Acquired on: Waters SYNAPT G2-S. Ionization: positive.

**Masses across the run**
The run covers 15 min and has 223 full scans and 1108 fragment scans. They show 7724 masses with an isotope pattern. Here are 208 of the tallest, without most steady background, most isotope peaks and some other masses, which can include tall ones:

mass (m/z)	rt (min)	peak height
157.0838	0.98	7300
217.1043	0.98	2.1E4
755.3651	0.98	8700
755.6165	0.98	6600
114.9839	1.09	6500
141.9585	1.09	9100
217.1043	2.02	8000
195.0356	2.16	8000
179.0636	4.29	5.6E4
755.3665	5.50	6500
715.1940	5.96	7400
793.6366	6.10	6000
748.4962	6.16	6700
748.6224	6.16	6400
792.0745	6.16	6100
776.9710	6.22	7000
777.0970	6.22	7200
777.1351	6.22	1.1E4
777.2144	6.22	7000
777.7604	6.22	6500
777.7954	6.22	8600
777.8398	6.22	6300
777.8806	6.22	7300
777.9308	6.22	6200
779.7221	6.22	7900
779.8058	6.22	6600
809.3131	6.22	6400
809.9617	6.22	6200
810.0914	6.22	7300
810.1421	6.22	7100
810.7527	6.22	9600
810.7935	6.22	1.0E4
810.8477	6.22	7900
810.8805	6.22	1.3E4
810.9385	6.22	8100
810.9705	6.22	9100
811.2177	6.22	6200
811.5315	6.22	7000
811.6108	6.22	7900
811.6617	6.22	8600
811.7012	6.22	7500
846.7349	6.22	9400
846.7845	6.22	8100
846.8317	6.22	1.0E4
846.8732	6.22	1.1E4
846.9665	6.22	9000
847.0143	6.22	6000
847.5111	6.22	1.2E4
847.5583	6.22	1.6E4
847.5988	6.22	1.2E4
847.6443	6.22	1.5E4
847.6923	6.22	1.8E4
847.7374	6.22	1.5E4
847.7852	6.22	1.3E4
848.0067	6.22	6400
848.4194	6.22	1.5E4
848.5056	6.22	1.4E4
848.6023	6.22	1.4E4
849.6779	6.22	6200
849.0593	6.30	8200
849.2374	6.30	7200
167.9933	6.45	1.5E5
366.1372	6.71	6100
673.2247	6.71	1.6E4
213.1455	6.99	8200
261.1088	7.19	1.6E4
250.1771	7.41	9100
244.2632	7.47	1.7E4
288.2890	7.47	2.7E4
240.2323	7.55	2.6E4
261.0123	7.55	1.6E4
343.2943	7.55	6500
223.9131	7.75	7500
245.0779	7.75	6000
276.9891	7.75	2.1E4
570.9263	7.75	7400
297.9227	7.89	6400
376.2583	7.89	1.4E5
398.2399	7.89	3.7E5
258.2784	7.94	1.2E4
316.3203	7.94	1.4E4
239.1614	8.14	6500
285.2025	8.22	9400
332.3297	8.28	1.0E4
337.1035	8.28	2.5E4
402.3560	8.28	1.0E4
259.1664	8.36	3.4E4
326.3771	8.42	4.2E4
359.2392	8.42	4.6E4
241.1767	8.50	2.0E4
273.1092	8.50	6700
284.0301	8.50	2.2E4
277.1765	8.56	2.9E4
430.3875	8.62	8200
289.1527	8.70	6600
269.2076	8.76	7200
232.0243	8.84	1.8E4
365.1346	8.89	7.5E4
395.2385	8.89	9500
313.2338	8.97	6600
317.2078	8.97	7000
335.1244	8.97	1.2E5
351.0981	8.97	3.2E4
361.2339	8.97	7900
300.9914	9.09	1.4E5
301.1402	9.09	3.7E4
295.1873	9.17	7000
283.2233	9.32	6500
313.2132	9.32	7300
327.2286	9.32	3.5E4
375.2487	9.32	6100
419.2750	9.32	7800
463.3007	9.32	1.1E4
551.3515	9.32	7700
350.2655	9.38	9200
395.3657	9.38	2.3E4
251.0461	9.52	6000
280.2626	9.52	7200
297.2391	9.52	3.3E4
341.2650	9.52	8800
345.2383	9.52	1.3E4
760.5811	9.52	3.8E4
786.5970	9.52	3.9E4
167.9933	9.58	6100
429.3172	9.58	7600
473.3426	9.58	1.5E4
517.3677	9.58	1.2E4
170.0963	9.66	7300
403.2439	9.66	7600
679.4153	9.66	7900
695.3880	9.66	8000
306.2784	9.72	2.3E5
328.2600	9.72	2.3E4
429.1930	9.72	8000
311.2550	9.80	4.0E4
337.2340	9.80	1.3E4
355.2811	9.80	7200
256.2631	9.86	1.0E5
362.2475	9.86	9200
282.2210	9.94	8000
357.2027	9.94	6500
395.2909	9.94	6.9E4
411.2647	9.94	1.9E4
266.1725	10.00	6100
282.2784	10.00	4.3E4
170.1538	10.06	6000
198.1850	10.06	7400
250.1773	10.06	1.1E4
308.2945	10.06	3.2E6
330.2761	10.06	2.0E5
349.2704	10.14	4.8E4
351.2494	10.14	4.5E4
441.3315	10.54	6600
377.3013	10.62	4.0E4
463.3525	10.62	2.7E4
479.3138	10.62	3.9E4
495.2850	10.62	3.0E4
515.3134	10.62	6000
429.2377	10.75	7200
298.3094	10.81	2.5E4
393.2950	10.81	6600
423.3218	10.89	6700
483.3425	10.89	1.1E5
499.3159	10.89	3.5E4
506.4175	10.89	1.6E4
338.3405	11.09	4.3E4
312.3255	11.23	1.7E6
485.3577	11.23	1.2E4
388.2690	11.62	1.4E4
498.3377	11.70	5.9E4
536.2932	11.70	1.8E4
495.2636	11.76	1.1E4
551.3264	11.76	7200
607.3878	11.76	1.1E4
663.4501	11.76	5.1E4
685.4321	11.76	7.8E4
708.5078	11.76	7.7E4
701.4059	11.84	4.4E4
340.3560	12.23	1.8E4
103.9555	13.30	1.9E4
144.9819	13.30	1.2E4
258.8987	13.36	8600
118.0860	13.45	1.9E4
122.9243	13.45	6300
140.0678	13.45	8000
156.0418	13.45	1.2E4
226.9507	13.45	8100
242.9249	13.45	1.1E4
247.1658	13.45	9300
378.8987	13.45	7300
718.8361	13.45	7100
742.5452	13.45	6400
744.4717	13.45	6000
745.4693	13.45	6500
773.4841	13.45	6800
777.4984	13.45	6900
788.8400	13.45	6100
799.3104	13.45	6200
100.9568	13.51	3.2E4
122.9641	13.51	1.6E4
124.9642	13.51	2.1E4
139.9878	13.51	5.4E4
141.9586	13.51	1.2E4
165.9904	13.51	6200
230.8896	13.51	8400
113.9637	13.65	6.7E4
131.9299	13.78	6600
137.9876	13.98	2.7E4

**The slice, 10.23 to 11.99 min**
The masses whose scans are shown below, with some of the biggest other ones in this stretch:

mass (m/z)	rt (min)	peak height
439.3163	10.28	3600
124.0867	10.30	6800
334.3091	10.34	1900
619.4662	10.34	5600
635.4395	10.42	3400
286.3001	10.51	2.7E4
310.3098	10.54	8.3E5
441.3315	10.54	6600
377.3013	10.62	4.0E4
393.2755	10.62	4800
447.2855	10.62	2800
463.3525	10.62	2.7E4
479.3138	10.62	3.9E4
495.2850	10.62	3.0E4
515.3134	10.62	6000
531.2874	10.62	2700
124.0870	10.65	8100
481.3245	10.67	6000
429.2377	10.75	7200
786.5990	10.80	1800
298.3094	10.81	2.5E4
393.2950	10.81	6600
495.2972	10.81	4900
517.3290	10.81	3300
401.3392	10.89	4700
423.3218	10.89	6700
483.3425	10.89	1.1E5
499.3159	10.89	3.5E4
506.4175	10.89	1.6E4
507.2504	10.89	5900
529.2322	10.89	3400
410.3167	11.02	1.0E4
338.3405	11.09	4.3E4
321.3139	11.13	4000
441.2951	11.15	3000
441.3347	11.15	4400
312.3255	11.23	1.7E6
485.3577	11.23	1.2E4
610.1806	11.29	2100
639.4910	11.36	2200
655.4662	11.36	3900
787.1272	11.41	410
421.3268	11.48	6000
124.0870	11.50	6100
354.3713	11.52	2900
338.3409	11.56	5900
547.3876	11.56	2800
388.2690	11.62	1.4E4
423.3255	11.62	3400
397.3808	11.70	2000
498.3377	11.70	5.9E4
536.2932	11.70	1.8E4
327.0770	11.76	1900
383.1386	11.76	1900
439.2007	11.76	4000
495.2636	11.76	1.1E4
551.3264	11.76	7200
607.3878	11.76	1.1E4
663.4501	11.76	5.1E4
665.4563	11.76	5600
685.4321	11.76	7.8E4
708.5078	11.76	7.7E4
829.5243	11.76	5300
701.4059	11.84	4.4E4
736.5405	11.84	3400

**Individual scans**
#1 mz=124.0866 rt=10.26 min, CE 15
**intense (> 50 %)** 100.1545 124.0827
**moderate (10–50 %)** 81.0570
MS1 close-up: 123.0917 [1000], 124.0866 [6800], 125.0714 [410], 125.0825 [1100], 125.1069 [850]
The ion is C6H10N3+. This scan alone may not settle the call.

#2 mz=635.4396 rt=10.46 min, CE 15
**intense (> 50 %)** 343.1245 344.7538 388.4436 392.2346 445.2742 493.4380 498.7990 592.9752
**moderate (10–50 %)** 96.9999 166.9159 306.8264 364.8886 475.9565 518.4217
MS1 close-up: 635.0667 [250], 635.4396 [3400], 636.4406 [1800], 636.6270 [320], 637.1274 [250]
Ion formula probably C39H59N2O5+.

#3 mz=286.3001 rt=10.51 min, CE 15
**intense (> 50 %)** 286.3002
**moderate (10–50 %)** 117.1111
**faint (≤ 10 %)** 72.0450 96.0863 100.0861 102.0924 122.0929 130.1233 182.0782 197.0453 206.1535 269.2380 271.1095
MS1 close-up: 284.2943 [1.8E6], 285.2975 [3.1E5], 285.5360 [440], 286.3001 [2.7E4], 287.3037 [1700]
No annotation.

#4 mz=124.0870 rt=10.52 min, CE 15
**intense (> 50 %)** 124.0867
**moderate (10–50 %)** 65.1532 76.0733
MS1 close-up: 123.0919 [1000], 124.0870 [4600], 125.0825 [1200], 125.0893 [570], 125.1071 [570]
The ion is C6H10N3+. This scan alone may not settle the call.

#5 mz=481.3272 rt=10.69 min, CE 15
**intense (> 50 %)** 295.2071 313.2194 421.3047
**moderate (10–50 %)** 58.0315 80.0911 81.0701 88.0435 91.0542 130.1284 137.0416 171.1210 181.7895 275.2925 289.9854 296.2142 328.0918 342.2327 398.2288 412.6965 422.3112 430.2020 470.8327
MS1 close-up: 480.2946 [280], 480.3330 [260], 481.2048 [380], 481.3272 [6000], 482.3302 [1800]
No annotation.

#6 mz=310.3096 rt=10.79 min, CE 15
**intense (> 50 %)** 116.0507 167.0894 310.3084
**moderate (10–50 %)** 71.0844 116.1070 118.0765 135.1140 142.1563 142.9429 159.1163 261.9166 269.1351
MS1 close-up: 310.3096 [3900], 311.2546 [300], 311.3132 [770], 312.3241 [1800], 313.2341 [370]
Ion formula probably C20H40NO+.

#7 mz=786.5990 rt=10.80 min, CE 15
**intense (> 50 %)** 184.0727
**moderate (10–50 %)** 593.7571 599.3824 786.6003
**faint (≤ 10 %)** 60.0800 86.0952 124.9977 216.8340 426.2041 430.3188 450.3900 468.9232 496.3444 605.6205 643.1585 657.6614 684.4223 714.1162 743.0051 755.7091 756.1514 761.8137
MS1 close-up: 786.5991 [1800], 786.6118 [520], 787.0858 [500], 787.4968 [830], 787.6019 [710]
The ion is C44H85NO8P+. Class: Glycerophospholipids.
Peaks: 184.0727: C5H15NO4P+ | 605.6205: C41H81O2+ | 786.6003: C44H85NO8P+ precursor

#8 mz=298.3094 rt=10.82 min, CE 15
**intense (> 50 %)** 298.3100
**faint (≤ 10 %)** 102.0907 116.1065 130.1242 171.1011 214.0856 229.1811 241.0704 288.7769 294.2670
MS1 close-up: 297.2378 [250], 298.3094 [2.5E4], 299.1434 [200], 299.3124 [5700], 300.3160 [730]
Tentatively Tridemorph, CCCCCCCCCCCCCN1CC(C)OC(C)C1 or a related isomer (C19H39NO, [M+H]+).

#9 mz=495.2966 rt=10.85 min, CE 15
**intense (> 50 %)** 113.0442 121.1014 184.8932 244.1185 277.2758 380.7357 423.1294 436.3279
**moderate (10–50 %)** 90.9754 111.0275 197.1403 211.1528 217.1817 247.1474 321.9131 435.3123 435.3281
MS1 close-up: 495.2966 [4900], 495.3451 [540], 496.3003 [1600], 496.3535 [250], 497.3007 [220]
The ion is C29H45NaO3P+. This ion alone may not settle the call.

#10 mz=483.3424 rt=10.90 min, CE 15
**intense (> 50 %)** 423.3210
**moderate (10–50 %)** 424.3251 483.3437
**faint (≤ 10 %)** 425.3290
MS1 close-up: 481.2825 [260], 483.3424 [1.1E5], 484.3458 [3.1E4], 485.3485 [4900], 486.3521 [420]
Ion C29H48NaO4+, likely [M+Na]+ of C29H48O4; structure open. This scan alone may not settle the call.
Peaks: 423.3210: C27H44NaO2+ (loss of C2H4O2) | 483.3437: C29H48NaO4+ precursor
Ranked candidates for C29H48O4 [M+Na]+: 15% CC(=O)OC1CCC2(C)C3CCC4(C)C(C(C)CCCC(C)C)CCC4C3CC(=O)C2(O)C1 | 85% not listed

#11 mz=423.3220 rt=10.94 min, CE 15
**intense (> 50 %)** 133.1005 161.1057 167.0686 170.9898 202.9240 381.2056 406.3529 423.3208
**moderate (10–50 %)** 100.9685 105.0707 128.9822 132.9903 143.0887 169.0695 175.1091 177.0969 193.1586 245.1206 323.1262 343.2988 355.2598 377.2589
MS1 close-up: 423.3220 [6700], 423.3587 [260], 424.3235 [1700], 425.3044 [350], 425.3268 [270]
Appears at about the same time as scan 10, which has this ion among its fragments, so it may be a piece broken off in the ion source. From this scan alone: Ion formula probably C27H44NaO2+. This ion alone may not settle the call. Much of the strong signal is not assigned to this ion.

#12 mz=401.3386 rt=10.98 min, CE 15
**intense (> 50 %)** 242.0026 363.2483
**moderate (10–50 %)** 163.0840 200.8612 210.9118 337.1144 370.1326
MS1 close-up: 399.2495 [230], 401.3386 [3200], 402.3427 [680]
The ion is C27H45O2+. This scan alone may not settle the call. Much of the strong signal is not assigned to this ion.

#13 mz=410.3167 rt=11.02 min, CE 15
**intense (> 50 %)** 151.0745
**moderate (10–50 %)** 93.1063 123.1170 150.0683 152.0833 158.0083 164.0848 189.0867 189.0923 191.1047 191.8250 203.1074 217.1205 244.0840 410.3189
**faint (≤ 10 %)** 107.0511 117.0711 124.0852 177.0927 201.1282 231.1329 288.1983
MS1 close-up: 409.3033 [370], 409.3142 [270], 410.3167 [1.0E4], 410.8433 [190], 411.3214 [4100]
Tentative formulas, best first: C24H45NO2P+ 0.09.

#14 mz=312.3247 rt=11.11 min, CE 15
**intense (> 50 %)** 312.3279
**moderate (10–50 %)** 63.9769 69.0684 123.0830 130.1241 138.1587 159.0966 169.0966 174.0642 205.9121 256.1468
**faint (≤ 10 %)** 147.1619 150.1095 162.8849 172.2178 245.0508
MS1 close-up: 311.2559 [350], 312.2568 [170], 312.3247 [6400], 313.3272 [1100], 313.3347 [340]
The ion is C20H42NO+. This scan alone may not settle the call.

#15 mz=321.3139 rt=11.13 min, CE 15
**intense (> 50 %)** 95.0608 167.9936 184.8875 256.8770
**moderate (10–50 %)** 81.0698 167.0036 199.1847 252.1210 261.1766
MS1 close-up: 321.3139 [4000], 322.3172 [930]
Ion formula probably C22H41O+. This ion alone may not settle the call. Much of the strong signal is not assigned to this ion.

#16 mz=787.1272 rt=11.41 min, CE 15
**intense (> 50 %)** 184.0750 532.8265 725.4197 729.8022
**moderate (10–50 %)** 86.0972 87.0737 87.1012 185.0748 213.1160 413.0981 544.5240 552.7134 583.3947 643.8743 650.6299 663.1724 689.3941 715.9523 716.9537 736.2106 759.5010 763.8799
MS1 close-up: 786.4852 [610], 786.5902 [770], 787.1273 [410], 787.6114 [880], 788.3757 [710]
No confident match or formula. The spectrum may be mixed.

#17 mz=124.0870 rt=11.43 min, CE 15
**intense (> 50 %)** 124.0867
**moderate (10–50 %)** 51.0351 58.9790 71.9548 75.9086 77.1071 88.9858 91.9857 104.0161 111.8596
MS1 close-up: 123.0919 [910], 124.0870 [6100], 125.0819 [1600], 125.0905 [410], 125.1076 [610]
Ion formula probably C6H10N3+. This scan alone may not settle the call. Much of the strong signal is not assigned to this ion.

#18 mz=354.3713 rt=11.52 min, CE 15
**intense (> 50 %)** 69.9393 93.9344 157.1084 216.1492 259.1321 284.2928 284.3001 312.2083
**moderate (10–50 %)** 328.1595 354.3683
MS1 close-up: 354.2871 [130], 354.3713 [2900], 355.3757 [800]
Ion formula probably C23H48NO+. This scan alone may not settle the call. Much of the strong signal is not assigned to this ion.

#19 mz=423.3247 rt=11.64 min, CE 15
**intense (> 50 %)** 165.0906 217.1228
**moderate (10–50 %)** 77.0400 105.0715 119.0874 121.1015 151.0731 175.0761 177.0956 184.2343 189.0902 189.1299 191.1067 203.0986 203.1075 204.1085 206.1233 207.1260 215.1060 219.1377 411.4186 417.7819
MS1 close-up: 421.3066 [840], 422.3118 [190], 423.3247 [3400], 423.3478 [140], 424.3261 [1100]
Ion formula probably C29H43O2+.
Peaks: 121.1015: C9H13+ | 165.0906: C10H13O2+ | 175.0761: C11H11O2+ | 189.0902: C12H13O2+ | 191.1067: C12H15O2+ | 203.1075: C13H15O2+ | 215.1060: C14H15O2+ | 217.1228: C14H17O2+ | 219.1377: C14H19O2+

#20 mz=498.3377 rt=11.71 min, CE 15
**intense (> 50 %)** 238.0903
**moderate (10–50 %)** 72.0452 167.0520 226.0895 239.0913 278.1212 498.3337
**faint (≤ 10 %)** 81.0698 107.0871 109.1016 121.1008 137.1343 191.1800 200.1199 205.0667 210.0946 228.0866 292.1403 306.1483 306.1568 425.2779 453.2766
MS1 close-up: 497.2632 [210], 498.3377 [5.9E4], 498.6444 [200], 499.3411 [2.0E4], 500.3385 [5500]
Ion formula probably C31H48NO2S+.
Peaks: 72.0452: C3H6NO+ | 81.0698: C6H9+ | 109.1016: C8H13+ | 121.1008: C9H13+ | 167.0520: C9H11OS+ | 191.1800: C14H23+ | 210.0946: C11H16NOS+ | 226.0895: C11H16NO2S+ | 238.0903: C12H16NO2S+ | 278.1212: C15H20NO2S+

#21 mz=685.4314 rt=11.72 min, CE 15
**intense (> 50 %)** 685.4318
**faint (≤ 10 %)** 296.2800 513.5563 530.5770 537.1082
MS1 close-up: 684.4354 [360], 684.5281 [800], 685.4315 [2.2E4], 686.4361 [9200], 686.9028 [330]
The ion is C42H63NaO4P+. This ion alone may not settle the call.

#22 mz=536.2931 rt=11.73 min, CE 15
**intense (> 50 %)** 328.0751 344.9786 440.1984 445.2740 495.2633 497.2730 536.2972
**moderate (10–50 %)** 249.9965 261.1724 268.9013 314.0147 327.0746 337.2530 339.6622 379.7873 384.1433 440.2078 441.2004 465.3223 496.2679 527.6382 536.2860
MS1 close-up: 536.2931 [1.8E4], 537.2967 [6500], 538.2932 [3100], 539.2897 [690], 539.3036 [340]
Ion formula probably C31H47KNO2S+. This ion alone may not settle the call.

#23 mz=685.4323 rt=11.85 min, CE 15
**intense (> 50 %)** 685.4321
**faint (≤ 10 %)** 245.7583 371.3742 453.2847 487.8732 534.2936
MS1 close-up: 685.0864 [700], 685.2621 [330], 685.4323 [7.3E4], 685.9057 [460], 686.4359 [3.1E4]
The ion is C42H63NaO4P+. This ion alone may not settle the call.

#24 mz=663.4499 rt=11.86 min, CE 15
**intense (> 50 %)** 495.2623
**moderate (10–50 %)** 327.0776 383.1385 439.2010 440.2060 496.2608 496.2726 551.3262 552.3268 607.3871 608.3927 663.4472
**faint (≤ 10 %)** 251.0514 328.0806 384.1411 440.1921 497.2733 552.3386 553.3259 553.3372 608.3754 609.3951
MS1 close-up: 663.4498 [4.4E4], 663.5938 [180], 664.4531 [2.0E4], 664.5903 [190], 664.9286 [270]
The ion is C42H64O4P+.

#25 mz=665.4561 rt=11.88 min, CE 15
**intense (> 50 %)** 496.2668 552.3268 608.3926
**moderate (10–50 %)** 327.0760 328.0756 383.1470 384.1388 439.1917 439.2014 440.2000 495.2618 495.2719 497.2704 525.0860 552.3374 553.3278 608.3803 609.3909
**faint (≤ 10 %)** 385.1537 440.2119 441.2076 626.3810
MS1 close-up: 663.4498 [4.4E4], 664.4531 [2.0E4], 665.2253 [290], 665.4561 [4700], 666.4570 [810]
Ion formula probably C42H64O4P+. The selected precursor is its M+2 isotope peak.

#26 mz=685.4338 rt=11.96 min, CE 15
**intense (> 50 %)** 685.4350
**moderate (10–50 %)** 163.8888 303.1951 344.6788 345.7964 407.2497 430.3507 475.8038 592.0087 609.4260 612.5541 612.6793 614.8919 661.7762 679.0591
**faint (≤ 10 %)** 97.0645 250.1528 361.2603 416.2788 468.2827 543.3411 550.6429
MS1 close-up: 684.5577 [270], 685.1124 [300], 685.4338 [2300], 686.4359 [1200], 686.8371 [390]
Elutes with scan 24, and the two masses fit one molecule, C42H63O4P, as [M+H]+ there and [M+Na]+ here. So this ion is probably C42H63NaO4P+.

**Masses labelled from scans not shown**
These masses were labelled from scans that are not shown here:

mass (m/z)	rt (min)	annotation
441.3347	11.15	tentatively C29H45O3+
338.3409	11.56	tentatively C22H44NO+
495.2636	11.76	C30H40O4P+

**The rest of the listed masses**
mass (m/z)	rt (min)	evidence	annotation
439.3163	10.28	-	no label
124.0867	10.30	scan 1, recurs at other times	probably C6H10N3+ (perhaps background, or a peak's tail)
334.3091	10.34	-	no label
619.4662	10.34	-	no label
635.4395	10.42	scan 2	tentatively C39H59N2O5+
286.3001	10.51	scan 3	no label
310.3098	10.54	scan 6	tentatively C20H40NO+
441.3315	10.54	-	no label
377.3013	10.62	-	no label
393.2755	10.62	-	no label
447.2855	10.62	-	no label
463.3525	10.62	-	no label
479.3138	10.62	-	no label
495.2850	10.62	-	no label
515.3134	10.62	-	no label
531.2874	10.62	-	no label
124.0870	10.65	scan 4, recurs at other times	probably C6H10N3+ (perhaps background, or a peak's tail)
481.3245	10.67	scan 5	no label
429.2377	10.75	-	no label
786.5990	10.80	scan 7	C44H85NO8P+
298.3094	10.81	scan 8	tentatively Tridemorph or an isomer, C19H39NO [M+H]+
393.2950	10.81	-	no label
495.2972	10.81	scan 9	probably C29H45NaO3P+
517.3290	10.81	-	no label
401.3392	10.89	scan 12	probably C27H45O2+ (the spectrum may be mixed)
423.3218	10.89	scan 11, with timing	C27H44NaO2+, probably an in-source fragment of the molecule that gives 483.3425 (C29H48O4)
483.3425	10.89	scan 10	probably C29H48O4 [M+Na]+
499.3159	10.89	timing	probably [M+K]+ of the molecule that gives 483.3425 (C29H48O4)
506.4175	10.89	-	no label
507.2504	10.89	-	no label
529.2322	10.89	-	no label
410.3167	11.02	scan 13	no label
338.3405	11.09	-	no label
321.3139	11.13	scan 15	tentatively C22H41O+ (the spectrum may be mixed)
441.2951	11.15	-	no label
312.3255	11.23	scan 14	probably C20H42NO+
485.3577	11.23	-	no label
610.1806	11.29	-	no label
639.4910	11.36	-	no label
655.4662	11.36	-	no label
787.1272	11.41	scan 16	no label
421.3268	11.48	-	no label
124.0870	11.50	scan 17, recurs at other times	tentatively C6H10N3+ (the spectrum may be mixed) (perhaps background, or a peak's tail)
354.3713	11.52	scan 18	tentatively C23H48NO+ (the spectrum may be mixed)
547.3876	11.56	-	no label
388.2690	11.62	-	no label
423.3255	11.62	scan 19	tentatively C29H43O2+
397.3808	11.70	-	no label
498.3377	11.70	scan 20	tentatively C31H48NO2S+
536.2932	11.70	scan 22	tentatively C31H47KNO2S+
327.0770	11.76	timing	probably an in-source fragment of the molecule that gives 663.4501 (C42H63O4P)
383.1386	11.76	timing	probably an in-source fragment of the molecule that gives 663.4501 (C42H63O4P)
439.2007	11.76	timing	probably an in-source fragment of the molecule that gives 663.4501 (C42H63O4P)
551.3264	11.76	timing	probably an in-source fragment of the molecule that gives 663.4501 (C42H63O4P)
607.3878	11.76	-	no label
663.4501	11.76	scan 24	probably C42H64O4P+, which with 685.4321, 701.4059, 327.0770, 383.1386, 439.2007 and 551.3264 fits [M+H]+ of C42H63O4P
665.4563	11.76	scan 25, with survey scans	probably an isotope peak of 663.4501
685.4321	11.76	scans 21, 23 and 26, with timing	probably [M+Na]+ of the molecule that gives 663.4501 (C42H63O4P)
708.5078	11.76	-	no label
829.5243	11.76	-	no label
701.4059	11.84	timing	probably [M+K]+ of the molecule that gives 663.4501 (C42H63O4P)
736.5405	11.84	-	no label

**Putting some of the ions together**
- At 10.89 min, 3 masses probably come from one molecule, C29H48O4: 483.3425 [M+Na]+, 499.3159 [M+K]+ and 423.3218 fragment.
- At 11.76 min, 7 masses probably come from one molecule, C42H63O4P: 663.4501 [M+H]+, 685.4321 [M+Na]+, 701.4059 [M+K]+, 327.0770 fragment, 383.1386 fragment, 439.2007 fragment and 551.3264 fragment.